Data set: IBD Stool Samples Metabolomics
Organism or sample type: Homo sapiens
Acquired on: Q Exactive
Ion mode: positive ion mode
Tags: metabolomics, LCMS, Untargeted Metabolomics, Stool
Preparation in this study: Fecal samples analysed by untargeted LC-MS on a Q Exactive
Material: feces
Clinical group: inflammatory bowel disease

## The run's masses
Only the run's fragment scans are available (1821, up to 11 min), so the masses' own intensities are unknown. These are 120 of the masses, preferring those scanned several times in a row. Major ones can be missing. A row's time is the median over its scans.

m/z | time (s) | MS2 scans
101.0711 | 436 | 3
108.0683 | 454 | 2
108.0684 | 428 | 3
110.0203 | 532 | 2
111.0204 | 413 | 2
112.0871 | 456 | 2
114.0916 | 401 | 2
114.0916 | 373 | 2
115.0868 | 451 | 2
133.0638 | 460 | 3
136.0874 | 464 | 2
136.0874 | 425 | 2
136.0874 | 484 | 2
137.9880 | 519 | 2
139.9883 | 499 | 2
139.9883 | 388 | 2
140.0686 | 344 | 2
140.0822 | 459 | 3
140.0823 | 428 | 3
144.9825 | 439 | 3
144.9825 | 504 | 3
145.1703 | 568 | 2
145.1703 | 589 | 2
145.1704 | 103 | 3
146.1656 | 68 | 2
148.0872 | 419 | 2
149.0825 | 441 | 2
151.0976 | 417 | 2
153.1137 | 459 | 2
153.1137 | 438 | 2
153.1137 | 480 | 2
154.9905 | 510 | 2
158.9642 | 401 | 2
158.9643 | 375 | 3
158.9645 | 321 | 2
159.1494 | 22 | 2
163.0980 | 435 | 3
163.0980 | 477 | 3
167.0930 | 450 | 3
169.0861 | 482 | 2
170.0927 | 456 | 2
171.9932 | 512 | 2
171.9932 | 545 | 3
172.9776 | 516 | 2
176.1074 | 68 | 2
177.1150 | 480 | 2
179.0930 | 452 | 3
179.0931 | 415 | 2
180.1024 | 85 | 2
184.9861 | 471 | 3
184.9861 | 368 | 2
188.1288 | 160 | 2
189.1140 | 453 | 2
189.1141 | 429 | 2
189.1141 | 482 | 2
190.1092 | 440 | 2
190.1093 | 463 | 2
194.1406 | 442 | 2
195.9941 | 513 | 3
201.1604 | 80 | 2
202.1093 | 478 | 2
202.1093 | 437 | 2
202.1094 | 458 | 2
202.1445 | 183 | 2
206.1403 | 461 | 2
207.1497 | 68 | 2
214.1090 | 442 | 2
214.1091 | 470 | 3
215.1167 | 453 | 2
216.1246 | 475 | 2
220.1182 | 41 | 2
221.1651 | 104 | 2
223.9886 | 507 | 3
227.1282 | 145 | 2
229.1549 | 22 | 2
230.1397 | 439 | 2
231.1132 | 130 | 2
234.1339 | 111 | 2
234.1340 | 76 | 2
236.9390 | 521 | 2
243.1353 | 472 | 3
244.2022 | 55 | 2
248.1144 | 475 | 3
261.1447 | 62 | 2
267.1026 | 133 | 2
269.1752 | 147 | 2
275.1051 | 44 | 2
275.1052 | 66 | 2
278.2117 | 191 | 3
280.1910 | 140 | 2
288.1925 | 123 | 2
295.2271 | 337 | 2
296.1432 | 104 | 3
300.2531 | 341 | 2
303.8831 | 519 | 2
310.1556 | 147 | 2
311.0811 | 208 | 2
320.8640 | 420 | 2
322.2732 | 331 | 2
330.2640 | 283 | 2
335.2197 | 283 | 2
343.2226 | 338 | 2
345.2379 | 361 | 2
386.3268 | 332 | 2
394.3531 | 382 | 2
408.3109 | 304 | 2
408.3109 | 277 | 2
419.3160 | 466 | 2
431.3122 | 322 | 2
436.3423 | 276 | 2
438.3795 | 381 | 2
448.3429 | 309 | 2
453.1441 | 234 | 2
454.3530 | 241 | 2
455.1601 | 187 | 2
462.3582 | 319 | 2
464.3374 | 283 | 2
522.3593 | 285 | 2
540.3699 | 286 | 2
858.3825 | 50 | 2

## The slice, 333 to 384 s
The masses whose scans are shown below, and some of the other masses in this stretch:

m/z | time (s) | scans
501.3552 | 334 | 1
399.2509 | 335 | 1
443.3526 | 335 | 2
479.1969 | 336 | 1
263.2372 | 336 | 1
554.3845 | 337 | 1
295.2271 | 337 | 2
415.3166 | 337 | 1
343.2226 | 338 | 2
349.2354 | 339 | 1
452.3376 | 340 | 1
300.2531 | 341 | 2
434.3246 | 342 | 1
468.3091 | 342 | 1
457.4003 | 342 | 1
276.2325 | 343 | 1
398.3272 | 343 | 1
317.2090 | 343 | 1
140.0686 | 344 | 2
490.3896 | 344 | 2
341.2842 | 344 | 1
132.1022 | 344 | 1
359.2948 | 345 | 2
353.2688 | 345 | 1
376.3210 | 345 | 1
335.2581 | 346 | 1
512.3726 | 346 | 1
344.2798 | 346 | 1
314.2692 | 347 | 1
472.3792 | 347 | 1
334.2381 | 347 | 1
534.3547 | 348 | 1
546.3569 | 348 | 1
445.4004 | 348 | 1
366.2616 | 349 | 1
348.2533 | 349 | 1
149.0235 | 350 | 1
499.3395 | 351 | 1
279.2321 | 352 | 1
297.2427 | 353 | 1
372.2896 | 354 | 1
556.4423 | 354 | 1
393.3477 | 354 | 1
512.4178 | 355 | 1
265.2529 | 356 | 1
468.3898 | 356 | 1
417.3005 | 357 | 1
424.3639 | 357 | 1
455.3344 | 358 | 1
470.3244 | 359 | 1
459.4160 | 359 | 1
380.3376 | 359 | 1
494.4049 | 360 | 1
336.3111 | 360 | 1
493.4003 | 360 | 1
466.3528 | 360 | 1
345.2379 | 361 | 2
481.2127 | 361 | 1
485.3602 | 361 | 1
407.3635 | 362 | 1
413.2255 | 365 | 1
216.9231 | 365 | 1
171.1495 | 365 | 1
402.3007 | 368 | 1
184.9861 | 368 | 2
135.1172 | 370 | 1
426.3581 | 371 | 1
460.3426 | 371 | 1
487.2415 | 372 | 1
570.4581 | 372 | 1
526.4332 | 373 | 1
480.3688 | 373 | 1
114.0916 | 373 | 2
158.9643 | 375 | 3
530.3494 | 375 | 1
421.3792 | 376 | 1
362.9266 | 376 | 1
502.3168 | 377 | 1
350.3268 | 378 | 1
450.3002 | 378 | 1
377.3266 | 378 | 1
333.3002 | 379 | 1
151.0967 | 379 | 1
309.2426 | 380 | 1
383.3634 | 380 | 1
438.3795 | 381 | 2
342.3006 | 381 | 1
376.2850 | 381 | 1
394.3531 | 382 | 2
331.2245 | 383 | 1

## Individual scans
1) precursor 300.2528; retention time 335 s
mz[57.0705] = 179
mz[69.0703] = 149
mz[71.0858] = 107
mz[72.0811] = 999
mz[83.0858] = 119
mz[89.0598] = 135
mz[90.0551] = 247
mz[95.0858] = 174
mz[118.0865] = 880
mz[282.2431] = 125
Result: C17H34NO3+; most likely C17H33NO3 as [M+H]+. No structure assigned. Confidence 0.91. Likely class: Carboxylic acids and derivatives.
Structure candidates for C17H33NO3 [M+H]+, most likely first: 2-(dodecanoylamino)pentanoic acid, CCCCCCCCCCCC(=O)NC(CCC)C(=O)O 22% | Val-C12:0, CCCCCCCCCCCC(=O)NC(C(=O)O)C(C)C 13% | not listed 65%
Fragment ions: 282.2431: C17H32NO2+ (H2O lost) | 118.0865: C5H12NO2+ | 95.0858: C7H11+ | 90.0551: C3H8NO2+ | 83.0858: C6H11+ | 72.0811: C4H10N+ | 71.0858: C5H11+ | 69.0703: C5H9+ | 57.0705: C4H9+

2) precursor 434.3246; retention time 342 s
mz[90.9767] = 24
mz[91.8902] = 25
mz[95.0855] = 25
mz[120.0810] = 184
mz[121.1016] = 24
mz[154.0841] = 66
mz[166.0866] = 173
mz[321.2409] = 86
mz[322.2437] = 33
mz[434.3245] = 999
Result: Best ion formula, uncertain: C24H45NNaO4+. Confidence 0.80.
Fragment ions: 434.3245: C24H45NNaO4+ precursor | 321.2409: C18H34NaO3+ | 166.0866: C9H12NO2+ | 154.0841: C6H13NNaO2+ | 121.1016: C9H13+ | 120.0810: C8H10N+ | 95.0855: C7H11+

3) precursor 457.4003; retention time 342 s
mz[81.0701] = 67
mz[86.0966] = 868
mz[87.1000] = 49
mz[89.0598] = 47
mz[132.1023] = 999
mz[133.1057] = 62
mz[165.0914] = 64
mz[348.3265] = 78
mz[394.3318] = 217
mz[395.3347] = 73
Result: Best ion formula, uncertain: C26H53N2O4+. Confidence 0.52.
Fragment ions: 394.3318: C24H44NO3+ | 348.3265: C23H42NO+ | 165.0914: C10H13O2+ | 132.1023: C6H14NO2+ | 86.0966: C5H12N+ | 81.0701: C6H9+

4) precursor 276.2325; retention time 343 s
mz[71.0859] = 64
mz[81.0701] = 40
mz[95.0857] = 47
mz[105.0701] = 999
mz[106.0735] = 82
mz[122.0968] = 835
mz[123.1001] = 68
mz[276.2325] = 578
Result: Putatively phenylethylamide 275 (C18H29NO, [M+H]+): c1ccccc1CCNC(=O)CCCCCCCCC No standard was run, so an isomer is possible.
Fragment ions: 276.2325: C18H30NO+ precursor | 122.0968: C8H12N+ | 105.0701: C8H9+ | 95.0857: C7H11+ | 81.0701: C6H9+ | 71.0859: C5H11+

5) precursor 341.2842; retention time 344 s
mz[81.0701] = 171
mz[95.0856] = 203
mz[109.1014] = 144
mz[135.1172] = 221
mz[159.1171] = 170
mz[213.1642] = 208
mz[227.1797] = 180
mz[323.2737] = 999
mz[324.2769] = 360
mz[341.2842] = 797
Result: The ion is C24H37O+. Confidence 1.00. Likely class: Steroids and steroid derivatives.
Fragment ions: 341.2842: C24H37O+ precursor | 323.2737: C24H35+ (H2O lost) | 227.1797: C17H23+ | 213.1642: C16H21+ | 159.1171: C12H15+ | 135.1172: C10H15+ | 109.1014: C8H13+ | 95.0856: C7H11+ | 81.0701: C6H9+

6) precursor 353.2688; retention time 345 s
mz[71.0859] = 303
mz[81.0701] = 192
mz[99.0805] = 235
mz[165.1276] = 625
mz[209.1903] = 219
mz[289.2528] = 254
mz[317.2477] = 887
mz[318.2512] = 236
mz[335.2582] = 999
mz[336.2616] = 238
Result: C21H37O4+; most likely C21H36O4 as [M+H]+. No structure assigned. Confidence 0.92.
Fragment ions: 335.2582: C21H35O3+ (H2O lost) | 317.2477: C21H33O2+ (2 H2O lost) | 289.2528: C20H33O+ (CH2O2 + H2O lost) | 209.1903: C14H25O+ | 165.1276: C11H17O+ | 99.0805: C6H11O+ | 81.0701: C6H9+ | 71.0859: C5H11+

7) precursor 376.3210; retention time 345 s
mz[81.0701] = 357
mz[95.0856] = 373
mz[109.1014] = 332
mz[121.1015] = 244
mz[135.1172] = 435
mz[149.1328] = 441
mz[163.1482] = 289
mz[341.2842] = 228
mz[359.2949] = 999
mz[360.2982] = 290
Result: The ion is C24H42NO2+. Confidence 1.00. Likely class: Steroids and steroid derivatives.
Fragment ions: 359.2949: C24H39O2+ (NH3 lost) | 341.2842: C24H37O+ (H2O + NH3 lost) | 163.1482: C12H19+ | 149.1328: C11H17+ | 135.1172: C10H15+ | 121.1015: C9H13+ | 109.1014: C8H13+ | 95.0856: C7H11+ | 81.0701: C6H9+

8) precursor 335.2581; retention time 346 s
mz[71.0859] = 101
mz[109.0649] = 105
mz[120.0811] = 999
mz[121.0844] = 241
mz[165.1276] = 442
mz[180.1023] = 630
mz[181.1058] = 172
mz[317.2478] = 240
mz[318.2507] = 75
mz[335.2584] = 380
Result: Neutral losses: H2O to 317.2478. Low-mass fragments fit 165.1276 C11H17O+, 120.0811 C8H10N+, 109.0649 C7H9O+, 71.0859 C5H11+.

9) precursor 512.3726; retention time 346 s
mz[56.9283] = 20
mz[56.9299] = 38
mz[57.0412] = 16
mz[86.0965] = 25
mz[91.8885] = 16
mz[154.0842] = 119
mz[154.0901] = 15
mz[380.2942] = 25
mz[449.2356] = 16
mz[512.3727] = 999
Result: C30H51NNaO4+; most likely C30H51NO4 as [M+Na]+. No structure assigned. Confidence 0.82. Likely class: Steroids and steroid derivatives. This ion alone may not settle the call.
Fragment ions: 512.3727: C30H51NNaO4+ precursor | 380.2942: C24H39NNaO+ | 154.0842: C6H13NNaO2+ | 86.0965: C5H12N+

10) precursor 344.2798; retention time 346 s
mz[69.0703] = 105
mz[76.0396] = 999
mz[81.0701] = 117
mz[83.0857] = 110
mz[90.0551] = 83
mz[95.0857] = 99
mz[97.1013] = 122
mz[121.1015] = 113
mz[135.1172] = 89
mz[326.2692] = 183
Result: The ion is C19H38NO4+. Confidence 1.00. Likely class: Carboxylic acids and derivatives.
Fragment ions: 326.2692: C19H36NO3+ (H2O lost) | 135.1172: C10H15+ | 121.1015: C9H13+ | 97.1013: C7H13+ | 95.0857: C7H11+ | 90.0551: C3H8NO2+ | 83.0857: C6H11+ | 81.0701: C6H9+ | 76.0396: C2H6NO2+ | 69.0703: C5H9+

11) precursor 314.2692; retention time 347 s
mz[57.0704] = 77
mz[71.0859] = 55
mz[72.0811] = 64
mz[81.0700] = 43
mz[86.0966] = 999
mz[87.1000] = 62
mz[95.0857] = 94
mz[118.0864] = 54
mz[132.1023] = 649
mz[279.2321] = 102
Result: The ion is C18H36NO3+. Confidence 1.00.
Fragment ions: 279.2321: C18H31O2+ (H2O + NH3 lost) | 132.1023: C6H14NO2+ | 118.0864: C5H12NO2+ | 95.0857: C7H11+ | 86.0966: C5H12N+ | 81.0700: C6H9+ | 72.0811: C4H10N+ | 71.0859: C5H11+ | 57.0704: C4H9+

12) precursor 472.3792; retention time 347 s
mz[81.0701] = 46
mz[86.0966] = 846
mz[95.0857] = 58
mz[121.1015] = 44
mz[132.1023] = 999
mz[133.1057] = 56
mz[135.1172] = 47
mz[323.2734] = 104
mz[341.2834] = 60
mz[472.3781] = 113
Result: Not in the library, but it fragments like FA 18:1 amide of leucine offset by +76.0313 = +C6H4. Formula C30H49NO3, [M+H]+. The formula is firmer than the structure.
Fragment ions: 472.3781: C30H50NO3+ precursor | 341.2834: C24H37O+ | 323.2734: C24H35+ | 135.1172: C10H15+ | 132.1023: C6H14NO2+ | 121.1015: C9H13+ | 95.0857: C7H11+ | 86.0966: C5H12N+ | 81.0701: C6H9+

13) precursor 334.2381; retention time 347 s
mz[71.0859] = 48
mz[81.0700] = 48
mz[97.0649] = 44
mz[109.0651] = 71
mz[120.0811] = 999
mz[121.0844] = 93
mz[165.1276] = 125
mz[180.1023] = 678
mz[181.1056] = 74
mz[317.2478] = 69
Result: C20H32NO3+; most likely C20H31NO3 as [M+H]+. No structure assigned. Confidence 0.94.
Structure candidates for C20H31NO3 [M+H]+, most likely first: CCCCCCCCCC(=O)NC(Cc1ccccc1)C(=O)OC (in silico) 19% | not listed 81%
Fragment ions: 180.1023: C10H14NO2+ | 165.1276: C11H17O+ | 120.0811: C8H10N+ | 109.0651: C7H9O+ | 97.0649: C6H9O+ | 81.0700: C6H9+ | 71.0859: C5H11+

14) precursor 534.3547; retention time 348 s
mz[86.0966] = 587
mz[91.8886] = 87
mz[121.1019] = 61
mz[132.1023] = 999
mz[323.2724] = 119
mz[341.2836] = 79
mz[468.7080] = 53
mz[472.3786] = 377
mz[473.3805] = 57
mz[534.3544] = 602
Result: Appears at about the same time as scan 9, and the two masses fit one molecule, C30H51NO4, as [M+Na]+ there and [M+2Na-H]+ here. Going by this scan only: Low-mass fragments fit 132.1023 C6H14NO2+, 121.1019 C9H13+, 86.0966 C5H12N+.

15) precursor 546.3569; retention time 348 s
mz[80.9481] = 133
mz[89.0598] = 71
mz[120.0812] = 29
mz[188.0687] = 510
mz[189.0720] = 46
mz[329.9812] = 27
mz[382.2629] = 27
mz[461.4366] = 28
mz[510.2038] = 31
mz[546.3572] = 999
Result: Tentative formulas, best first: C28H53NO7P+ 0.13. Low-mass fragments fit 120.0812 C8H10N+, 89.0598 C4H9O2+.

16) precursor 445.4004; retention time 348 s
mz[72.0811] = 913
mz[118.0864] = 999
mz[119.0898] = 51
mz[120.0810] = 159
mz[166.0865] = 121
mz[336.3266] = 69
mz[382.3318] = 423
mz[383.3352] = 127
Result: Best ion formula, uncertain: C25H53N2O4+. Confidence 0.58. Likely class: Carboxylic acids and derivatives.
Fragment ions: 382.3318: C23H44NO3+ | 336.3266: C22H42NO+ | 166.0865: C9H12NO2+ | 120.0810: C8H10N+ | 118.0864: C5H12NO2+ | 72.0811: C4H10N+

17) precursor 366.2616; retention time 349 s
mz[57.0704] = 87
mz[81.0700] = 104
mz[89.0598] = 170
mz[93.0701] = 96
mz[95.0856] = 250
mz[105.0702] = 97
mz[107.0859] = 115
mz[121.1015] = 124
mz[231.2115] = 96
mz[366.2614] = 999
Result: C19H37NNaO4+; most likely C19H37NO4 as [M+Na]+. No structure assigned. Confidence 0.84. Likely class: Carboxylic acids and derivatives. This ion alone may not settle the call.
Fragment ions: 366.2614: C19H37NNaO4+ precursor | 231.2115: C17H27+ | 121.1015: C9H13+ | 107.0859: C8H11+ | 105.0702: C8H9+ | 95.0856: C7H11+ | 93.0701: C7H9+ | 81.0700: C6H9+ | 57.0704: C4H9+

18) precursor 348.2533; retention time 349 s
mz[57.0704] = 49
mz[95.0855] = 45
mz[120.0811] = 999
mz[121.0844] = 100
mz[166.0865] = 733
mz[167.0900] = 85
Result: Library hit: N-Dodecanoylphenylalanine; C21H33NO3; [M+H]+; CCCCCCCCCCCC(=O)NC(Cc1ccccc1)C(=O)O. Branching and double-bond position are not determined by this spectrum.
Fragment ions: 166.0865: C9H12NO2+ | 120.0811: C8H10N+ | 95.0855: C7H11+ | 57.0704: C4H9+

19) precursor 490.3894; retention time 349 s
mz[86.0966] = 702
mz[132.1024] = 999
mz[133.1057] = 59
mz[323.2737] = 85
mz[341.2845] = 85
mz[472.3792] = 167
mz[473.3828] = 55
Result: Comes out with scan 9, and together they fit one molecule, C30H51NO4, as [M+Na]+ there and [M+H]+ here. Tentatively leucinolithocholic acid, CC(C)CC(NC(=O)CCC(C)C1CCC2C3CCC4CC(O)CCC4(C)C3CCC12C)C(=O)O or a related isomer (C30H51NO4, [M+H]+). Confidence 0.51. Likely class: Steroids and steroid derivatives.
Fragment ions: 472.3792: C30H50NO3+ (H2O lost) | 341.2845: C24H37O+ | 132.1024: C6H14NO2+ | 86.0966: C5H12N+

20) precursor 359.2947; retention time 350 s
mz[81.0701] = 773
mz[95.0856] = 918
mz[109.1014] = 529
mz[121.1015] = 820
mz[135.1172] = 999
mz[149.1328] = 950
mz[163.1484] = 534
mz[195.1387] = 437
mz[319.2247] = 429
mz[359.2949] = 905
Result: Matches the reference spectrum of Lithocholic acid. Formula C24H40O3, ion [M+H-H2O]+, structure CC(CCC(=O)O)C1CCC2C3CCC4CC(O)CCC4(C)C3CCC12C. Stereochemistry is not determined.
Fragment ions: 359.2949: C24H39O2+ precursor | 195.1387: C12H19O2+ | 163.1484: C12H19+ | 149.1328: C11H17+ | 135.1172: C10H15+ | 121.1015: C9H13+ | 109.1014: C8H13+ | 95.0856: C7H11+ | 81.0701: C6H9+

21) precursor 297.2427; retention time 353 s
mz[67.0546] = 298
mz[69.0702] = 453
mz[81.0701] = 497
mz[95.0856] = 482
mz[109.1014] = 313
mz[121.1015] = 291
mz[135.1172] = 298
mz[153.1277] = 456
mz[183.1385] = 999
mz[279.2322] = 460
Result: The ion is C18H33O3+. Confidence 1.00.
Fragment ions: 279.2322: C18H31O2+ (H2O lost) | 183.1385: C11H19O2+ | 153.1277: C10H17O+ | 135.1172: C10H15+ | 121.1015: C9H13+ | 109.1014: C8H13+ | 95.0856: C7H11+ | 81.0701: C6H9+ | 69.0702: C5H9+ | 67.0546: C5H7+

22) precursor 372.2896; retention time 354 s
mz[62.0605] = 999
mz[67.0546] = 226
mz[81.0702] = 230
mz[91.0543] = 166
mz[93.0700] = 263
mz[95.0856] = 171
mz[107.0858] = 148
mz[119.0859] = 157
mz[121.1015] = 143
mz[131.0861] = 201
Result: Level 3: NAE 22:6 | C24H37NO2 | [M+H]+. The chain is known only by its carbons and double bonds.
Fragment ions: 131.0861: C10H11+ | 121.1015: C9H13+ | 119.0859: C9H11+ | 107.0858: C8H11+ | 95.0856: C7H11+ | 93.0700: C7H9+ | 91.0543: C7H7+ | 81.0702: C6H9+ | 67.0546: C5H7+ | 62.0605: C2H8NO+

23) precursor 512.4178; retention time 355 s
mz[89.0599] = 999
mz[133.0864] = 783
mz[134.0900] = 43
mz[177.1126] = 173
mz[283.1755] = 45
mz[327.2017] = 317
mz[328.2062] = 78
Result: C26H58NO8+; most likely C26H54O8 as [M+NH4]+. No structure assigned. Confidence 0.95.
Fragment ions: 327.2017: C14H31O8+ | 283.1755: C12H27O7+ | 177.1126: C8H17O4+ | 133.0864: C6H13O3+ | 89.0599: C4H9O2+

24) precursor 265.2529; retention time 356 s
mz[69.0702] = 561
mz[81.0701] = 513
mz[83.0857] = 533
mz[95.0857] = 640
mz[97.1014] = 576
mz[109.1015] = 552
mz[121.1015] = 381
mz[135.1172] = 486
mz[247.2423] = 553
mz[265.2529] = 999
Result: The ion is C18H33O+. Confidence 1.00.
Fragment ions: 265.2529: C18H33O+ precursor | 247.2423: C18H31+ (H2O lost) | 135.1172: C10H15+ | 121.1015: C9H13+ | 109.1015: C8H13+ | 97.1014: C7H13+ | 95.0857: C7H11+ | 83.0857: C6H11+ | 81.0701: C6H9+ | 69.0702: C5H9+

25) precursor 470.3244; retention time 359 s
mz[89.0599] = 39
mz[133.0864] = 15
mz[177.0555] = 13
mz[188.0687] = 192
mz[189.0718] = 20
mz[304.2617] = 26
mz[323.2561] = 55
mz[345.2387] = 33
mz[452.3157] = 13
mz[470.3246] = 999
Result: C27H45NNaO4+; most likely C27H45NO4 as [M+Na]+. No structure assigned. Confidence 0.91. Likely class: Carboxylic acids and derivatives.
Fragment ions: 470.3246: C27H45NNaO4+ precursor | 452.3157: C27H43NNaO3+ (H2O lost) | 323.2561: C18H36NaO3+ | 304.2617: C18H35NNaO+ | 188.0687: C9H11NNaO2+ | 177.0555: C10H9O3+

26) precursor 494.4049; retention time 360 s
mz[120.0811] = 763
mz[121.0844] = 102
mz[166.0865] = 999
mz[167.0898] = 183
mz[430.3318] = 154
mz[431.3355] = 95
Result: Best ion formula, uncertain: C29H53N2O4+. The selected precursor is its M+1 isotope peak. Confidence 0.74.

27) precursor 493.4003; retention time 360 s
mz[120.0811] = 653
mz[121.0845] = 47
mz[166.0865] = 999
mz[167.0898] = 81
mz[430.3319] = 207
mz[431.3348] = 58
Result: Best ion formula, uncertain: C29H53N2O4+. Confidence 0.82. Likely class: Carboxylic acids and derivatives.
Fragment ions: 430.3319: C27H44NO3+ | 166.0865: C9H12NO2+ | 120.0811: C8H10N+

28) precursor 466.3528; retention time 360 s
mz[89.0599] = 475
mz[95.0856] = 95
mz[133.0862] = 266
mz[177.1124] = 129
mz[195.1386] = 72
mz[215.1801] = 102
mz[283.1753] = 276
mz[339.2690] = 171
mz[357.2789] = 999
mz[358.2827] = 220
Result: Best ion formula, uncertain: C27H48NO5+. Confidence 0.68.
Fragment ions: 357.2789: C24H37O2+ | 339.2690: C24H35O+ | 215.1801: C16H23+ | 195.1386: C12H19O2+ | 95.0856: C7H11+

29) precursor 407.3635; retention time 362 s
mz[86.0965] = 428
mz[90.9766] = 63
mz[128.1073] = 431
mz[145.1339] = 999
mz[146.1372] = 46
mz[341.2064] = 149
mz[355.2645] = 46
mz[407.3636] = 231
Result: C25H47N2O2+; most likely C25H46N2O2 as [M+H]+. No structure assigned. Confidence 0.93.
Fragment ions: 407.3636: C25H47N2O2+ precursor | 145.1339: C7H17N2O+ | 128.1073: C7H14NO+ | 86.0965: C5H12N+

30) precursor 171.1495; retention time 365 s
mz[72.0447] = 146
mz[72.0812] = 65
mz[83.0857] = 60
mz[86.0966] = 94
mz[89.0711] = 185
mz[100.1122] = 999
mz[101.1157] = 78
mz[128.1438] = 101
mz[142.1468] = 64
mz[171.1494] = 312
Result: C9H19N2O+; most likely C9H18N2O as [M+H]+. No structure assigned. Confidence 0.93.
Structure candidates for C9H18N2O [M+H]+, most likely first: 3-amino-N-cyclohexylpropanamide, NCCC(=O)NC1CCCCC1 4% | 1-Cyclohexyl-3-ethylurea, CCNC(=O)NC1CCCCC1 4% | 2-amino-N-cyclohexylpropanamide, CC(N)C(=O)NC1CCCCC1 3% | not listed 89%
Fragment ions: 171.1494: C9H19N2O+ precursor | 128.1438: C8H18N+ (HNCO lost) | 100.1122: C6H14N+ (C3H5NO lost) | 89.0711: C3H9N2O+ (C6H10 lost) | 86.0966: C5H12N+ (C4H7NO lost) | 83.0857: C6H11+ (C3H8N2O lost) | 72.0812: C4H10N+ (C5H9NO lost) | 72.0447: C3H6NO+ (C6H13N lost)

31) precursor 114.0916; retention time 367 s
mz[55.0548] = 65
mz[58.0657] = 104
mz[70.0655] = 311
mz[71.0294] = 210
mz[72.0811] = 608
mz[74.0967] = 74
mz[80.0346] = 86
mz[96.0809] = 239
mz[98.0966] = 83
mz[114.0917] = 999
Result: The ion is C6H12NO+. Confidence 1.00.
Fragment ions: 114.0917: C6H12NO+ precursor | 96.0809: C6H10N+ (H2O lost) | 72.0811: C4H10N+ (C2H2O lost) | 70.0655: C4H8N+ (C2H4O lost) | 58.0657: C3H8N+ (C3H4O lost) | 55.0548: C4H7+ (C2H5NO lost)

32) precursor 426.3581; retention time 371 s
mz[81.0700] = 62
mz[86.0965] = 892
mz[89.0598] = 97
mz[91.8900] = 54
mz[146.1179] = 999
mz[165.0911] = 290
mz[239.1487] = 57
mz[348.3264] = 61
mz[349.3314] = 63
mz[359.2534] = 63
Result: The ion is C25H48NO4+. Confidence 0.93.
Fragment ions: 348.3264: C23H42NO+ (C2H6O3 lost) | 165.0911: C10H13O2+ | 146.1179: C7H16NO2+ | 86.0965: C5H12N+ | 81.0700: C6H9+

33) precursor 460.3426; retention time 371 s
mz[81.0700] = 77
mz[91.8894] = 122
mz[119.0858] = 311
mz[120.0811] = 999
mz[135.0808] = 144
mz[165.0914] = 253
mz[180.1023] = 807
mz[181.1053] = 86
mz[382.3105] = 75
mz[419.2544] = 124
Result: The ion is C28H46NO4+. Confidence 0.98.
Fragment ions: 382.3105: C26H40NO+ (C2H6O3 lost) | 180.1023: C10H14NO2+ | 165.0914: C10H13O2+ | 135.0808: C9H11O+ | 120.0811: C8H10N+ | 119.0858: C9H11+ | 81.0700: C6H9+

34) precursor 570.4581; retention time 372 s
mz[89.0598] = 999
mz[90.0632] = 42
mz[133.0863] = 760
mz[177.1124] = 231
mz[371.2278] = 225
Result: C29H64NO9+; most likely C29H60O9 as [M+NH4]+. No structure assigned. Confidence 0.96.
Structure candidates for C29H60O9 [M+NH4]+, most likely first: CCCCCCCCCCCC(C)OCCOCCOCCOCCOCCOCCOCCOCCO 26% | CCCCCCCCCCCCCOCCOCCOCCOCCOCCOCCOCCOCCO 14% | CCCCCCCCCCC(CC)OCCOCCOCCOCCOCCOCCOCCOCCO (in silico) 4% | CCCCCCC(CCCCCC)OCCOCCOCCOCCOCCOCCOCCOCCO (in silico) 3% | not listed 53%
Fragment ions: 371.2278: C16H35O9+ | 177.1124: C8H17O4+ | 133.0863: C6H13O3+ | 89.0598: C4H9O2+

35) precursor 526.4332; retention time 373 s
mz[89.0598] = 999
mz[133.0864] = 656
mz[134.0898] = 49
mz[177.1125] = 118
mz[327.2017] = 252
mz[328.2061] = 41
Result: C27H60NO8+; most likely C27H56O8 as [M+NH4]+. No structure assigned. Confidence 0.98.
Structure candidates for C27H56O8 [M+NH4]+, most likely first: CCCCCCCCCCCCCOCCOCCOCCOCCOCCOCCOCCO 19% | CCCCCCCCCCCC(C)OCCOCCOCCOCCOCCOCCOCCO (in silico) 10% | not listed 71%
Fragment ions: 327.2017: C14H31O8+

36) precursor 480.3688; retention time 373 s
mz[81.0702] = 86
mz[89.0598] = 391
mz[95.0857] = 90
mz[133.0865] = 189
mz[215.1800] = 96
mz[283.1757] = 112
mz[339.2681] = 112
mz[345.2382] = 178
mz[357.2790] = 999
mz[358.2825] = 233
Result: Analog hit: ChenoDeoxyCholic acid | CC(CCC(=O)O)C1CCC2C3C(O)CC4CC(O)CCC4(C)C3CCC12C | [M+NH4]+ | delta +70.0419 | +C4H6O. So [M+NH4]+ of C28H46O5. The formula is firmer than the structure.
Fragment ions: 215.1800: C16H23+ | 95.0857: C7H11+ | 81.0702: C6H9+

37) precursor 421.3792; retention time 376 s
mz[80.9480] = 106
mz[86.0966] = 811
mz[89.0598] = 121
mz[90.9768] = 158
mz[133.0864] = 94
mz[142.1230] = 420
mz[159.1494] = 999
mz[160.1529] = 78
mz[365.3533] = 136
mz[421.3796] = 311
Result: C26H49N2O2+; most likely C26H48N2O2 as [M+H]+. No structure assigned. Confidence 0.91.
Fragment ions: 421.3796: C26H49N2O2+ precursor | 365.3533: C23H45N2O+ (C3H4O lost) | 159.1494: C8H19N2O+ | 142.1230: C8H16NO+ | 86.0966: C5H12N+

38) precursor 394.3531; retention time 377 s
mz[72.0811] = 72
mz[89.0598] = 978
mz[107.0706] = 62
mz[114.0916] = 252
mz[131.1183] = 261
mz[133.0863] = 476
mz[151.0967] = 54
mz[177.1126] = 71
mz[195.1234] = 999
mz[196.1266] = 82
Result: The ion is C21H48NO5+. Confidence 1.00. Likely class: Organooxygen compounds.
Fragment ions: 195.1234: C8H19O5+ | 151.0967: C6H15O4+ | 107.0706: C4H11O3+

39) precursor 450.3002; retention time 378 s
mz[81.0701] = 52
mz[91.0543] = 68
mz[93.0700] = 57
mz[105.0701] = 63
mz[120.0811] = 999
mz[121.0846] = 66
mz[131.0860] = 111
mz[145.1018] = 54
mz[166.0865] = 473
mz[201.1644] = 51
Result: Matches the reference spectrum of FA 20:5 amide of phenylalanine: C29H39NO3, ion [M+H]+. The chain is known only by its carbons and double bonds.
Fragment ions: 201.1644: C15H21+ | 166.0865: C9H12NO2+ | 145.1018: C11H13+ | 131.0860: C10H11+ | 120.0811: C8H10N+ | 105.0701: C8H9+ | 93.0700: C7H9+ | 91.0543: C7H7+ | 81.0701: C6H9+

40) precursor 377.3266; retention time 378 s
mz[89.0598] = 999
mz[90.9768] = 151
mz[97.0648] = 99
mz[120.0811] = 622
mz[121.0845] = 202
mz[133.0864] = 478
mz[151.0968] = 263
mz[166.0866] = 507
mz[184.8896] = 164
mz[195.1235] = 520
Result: Low-mass fragments fit 166.0866 C9H12NO2+, 151.0968 C6H15O4+, 133.0864 C6H13O3+, 120.0811 C8H10N+, 97.0648 C6H9O+, 89.0598 C4H9O2+.

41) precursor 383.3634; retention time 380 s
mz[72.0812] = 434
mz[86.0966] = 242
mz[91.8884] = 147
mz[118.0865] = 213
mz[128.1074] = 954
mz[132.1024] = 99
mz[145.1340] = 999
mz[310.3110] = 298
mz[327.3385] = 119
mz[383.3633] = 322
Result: C23H47N2O2+; most likely C23H46N2O2 as [M+H]+. No structure assigned. Confidence 0.94.
Structure candidates for C23H46N2O2 [M+H]+, most likely first: CCCCCCCCCCCCCCCC(=O)NCCCCNC(=O)CC (in silico) 17% | not listed 83%
Fragment ions: 383.3633: C23H47N2O2+ precursor | 327.3385: C20H43N2O+ (C3H4O lost) | 310.3110: C20H40NO+ (C3H7NO lost) | 145.1340: C7H17N2O+ | 132.1024: C6H14NO2+ | 128.1074: C7H14NO+ | 118.0865: C5H12NO2+ | 86.0966: C5H12N+ | 72.0812: C4H10N+

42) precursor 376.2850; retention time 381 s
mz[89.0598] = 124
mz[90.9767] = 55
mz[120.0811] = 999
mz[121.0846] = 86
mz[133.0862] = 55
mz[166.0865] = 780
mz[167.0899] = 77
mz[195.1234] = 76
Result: C23H37NO3, seen as [M+H]+. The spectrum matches N-Tetradecanoylphenylalanine, C(CCCCC)CCCCCCCC(=O)NC(Cc1ccccc1)C(=O)O (MSI level 2). The spectrum does not place double bonds or branches.
Fragment ions: 166.0865: C9H12NO2+ | 120.0811: C8H10N+

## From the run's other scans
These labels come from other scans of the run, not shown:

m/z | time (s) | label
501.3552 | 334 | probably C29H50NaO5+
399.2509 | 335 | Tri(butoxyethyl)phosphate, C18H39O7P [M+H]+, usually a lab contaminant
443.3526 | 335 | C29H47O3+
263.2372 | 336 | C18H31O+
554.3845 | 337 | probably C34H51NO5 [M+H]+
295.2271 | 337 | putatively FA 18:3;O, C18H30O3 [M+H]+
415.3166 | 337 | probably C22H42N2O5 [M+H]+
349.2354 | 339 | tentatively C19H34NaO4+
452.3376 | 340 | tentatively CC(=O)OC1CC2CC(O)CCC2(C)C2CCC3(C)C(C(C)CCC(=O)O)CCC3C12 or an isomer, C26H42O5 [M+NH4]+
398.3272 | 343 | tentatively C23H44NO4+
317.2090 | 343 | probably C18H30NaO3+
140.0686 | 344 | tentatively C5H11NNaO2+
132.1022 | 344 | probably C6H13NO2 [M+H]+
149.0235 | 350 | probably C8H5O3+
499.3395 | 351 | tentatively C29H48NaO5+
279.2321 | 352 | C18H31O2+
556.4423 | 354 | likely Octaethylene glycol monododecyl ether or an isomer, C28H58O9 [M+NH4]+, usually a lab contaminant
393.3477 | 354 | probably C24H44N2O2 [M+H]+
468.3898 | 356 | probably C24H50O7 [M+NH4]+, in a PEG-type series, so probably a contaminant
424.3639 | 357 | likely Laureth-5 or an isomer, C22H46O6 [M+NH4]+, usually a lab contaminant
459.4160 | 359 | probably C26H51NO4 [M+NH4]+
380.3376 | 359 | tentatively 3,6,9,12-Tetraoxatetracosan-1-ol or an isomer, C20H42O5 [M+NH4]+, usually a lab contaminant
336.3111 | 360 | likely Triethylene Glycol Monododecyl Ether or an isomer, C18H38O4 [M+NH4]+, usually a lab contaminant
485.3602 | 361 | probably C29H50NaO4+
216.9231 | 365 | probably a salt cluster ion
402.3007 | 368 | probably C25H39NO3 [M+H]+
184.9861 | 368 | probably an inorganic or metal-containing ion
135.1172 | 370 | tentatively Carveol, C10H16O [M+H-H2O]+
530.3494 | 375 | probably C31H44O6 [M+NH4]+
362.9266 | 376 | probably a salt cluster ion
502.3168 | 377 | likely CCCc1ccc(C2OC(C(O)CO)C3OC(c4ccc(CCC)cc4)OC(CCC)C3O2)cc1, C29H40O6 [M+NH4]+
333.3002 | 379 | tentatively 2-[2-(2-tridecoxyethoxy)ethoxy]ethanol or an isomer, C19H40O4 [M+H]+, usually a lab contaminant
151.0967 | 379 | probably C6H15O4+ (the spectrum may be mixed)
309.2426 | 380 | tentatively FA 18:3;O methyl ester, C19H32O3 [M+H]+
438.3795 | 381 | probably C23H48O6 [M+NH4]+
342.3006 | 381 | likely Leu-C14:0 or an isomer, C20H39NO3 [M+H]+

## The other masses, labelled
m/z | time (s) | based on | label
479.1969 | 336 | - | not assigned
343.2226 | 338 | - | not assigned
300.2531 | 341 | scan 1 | probably C17H33NO3 [M+H]+
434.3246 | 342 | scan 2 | tentatively C24H45NNaO4+
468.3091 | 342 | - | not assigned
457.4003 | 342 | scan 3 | tentatively C26H53N2O4+
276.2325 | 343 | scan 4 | putatively phenylethylamide 275, C18H29NO [M+H]+
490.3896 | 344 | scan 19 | tentatively leucinolithocholic acid or an isomer, C30H51NO4 [M+H]+
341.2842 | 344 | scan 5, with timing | probably [M+H-2H2O]+ of the molecule that gives 359.2948 (putatively Lithocholic acid)
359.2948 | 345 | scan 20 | putatively Lithocholic acid, C24H40O3 [M+H-H2O]+
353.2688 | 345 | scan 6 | probably C21H36O4 [M+H]+
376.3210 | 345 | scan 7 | C24H42NO2+
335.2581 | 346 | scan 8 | not assigned
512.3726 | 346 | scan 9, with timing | probably [M+Na]+ of the molecule that gives 490.3896 (tentatively leucinolithocholic acid or an isomer)
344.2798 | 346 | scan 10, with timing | probably [M+H]+ of the molecule that gives 366.2616 (C19H37NO4)
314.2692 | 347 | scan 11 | C18H36NO3+
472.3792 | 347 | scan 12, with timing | probably [M+H-H2O]+ of the molecule that gives 490.3896 (tentatively leucinolithocholic acid or an isomer)
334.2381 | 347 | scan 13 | probably C20H31NO3 [M+H]+
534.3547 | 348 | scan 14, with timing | probably [M+2Na-H]+ of the molecule that gives 490.3896 (tentatively leucinolithocholic acid or an isomer)
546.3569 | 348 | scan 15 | not assigned
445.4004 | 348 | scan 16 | tentatively C25H53N2O4+
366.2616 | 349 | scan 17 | probably C19H37NO4 [M+Na]+
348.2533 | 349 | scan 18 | putatively N-Dodecanoylphenylalanine or an isomer, C21H33NO3 [M+H]+
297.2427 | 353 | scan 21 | C18H33O3+
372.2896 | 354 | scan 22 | NAE 22:6, C24H37NO2 [M+H]+
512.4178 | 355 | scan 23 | probably C26H54O8 [M+NH4]+, in a PEG-type series, so probably a contaminant
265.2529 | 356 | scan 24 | C18H33O+
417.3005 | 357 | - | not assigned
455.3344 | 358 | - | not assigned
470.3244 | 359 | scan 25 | probably C27H45NO4 [M+Na]+
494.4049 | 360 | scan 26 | perhaps an isotope peak of C29H53N2O4+
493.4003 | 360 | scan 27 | tentatively C29H53N2O4+
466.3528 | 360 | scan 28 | tentatively C27H48NO5+
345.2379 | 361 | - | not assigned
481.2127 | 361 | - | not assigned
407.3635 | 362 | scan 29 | probably C25H46N2O2 [M+H]+
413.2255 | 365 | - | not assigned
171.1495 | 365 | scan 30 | probably C9H18N2O [M+H]+
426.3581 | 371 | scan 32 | C25H48NO4+
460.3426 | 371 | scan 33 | C28H46NO4+
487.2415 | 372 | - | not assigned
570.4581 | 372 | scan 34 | probably C29H60O9 [M+NH4]+
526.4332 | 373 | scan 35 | probably C27H56O8 [M+NH4]+
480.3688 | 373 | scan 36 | probably C28H46O5 [M+NH4]+
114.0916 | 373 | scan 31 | C6H12NO+
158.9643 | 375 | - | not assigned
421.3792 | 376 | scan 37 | probably C26H48N2O2 [M+H]+
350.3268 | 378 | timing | probably [M+NH4]+ of the molecule that gives 333.3002 (tentatively 2-[2-(2-tridecoxyethoxy)ethoxy]ethanol or an isomer), usually a lab contaminant
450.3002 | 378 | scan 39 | putatively FA 20:5 amide of phenylalanine, C29H39NO3 [M+H]+
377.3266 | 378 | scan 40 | not assigned
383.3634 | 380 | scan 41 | probably C23H46N2O2 [M+H]+
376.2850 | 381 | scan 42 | putatively N-Tetradecanoylphenylalanine or an isomer, C23H37NO3 [M+H]+
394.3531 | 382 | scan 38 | C21H48NO5+
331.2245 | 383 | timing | probably [M+Na]+ of the molecule that gives 309.2426 (tentatively FA 18:3;O methyl ester)

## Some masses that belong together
- At 344 s, 4 masses probably come from one molecule, tentatively leucinolithocholic acid or an isomer (C30H51NO4): 490.3896 [M+H]+, 512.3726 [M+Na]+, 472.3792 [M+H-H2O]+ and 534.3547 [M+2Na-H]+.
- At 345 s, 2 masses probably come from one molecule, putatively Lithocholic acid (C24H40O3): 359.2948 [M+H-H2O]+ and 341.2842 [M+H-2H2O]+.
- At 349 s, 2 masses probably come from one molecule, C19H37NO4: 366.2616 [M+Na]+ and 344.2798 [M+H]+.
- At 379 s, 2 masses probably come from one molecule, tentatively 2-[2-(2-tridecoxyethoxy)ethoxy]ethanol or an isomer (C19H40O4), usually a lab contaminant: 333.3002 [M+H]+ and 350.3268 [M+NH4]+.
- At 380 s, 2 masses probably come from one molecule, tentatively FA 18:3;O methyl ester (C19H32O3): 309.2426 [M+H]+ and 331.2245 [M+Na]+.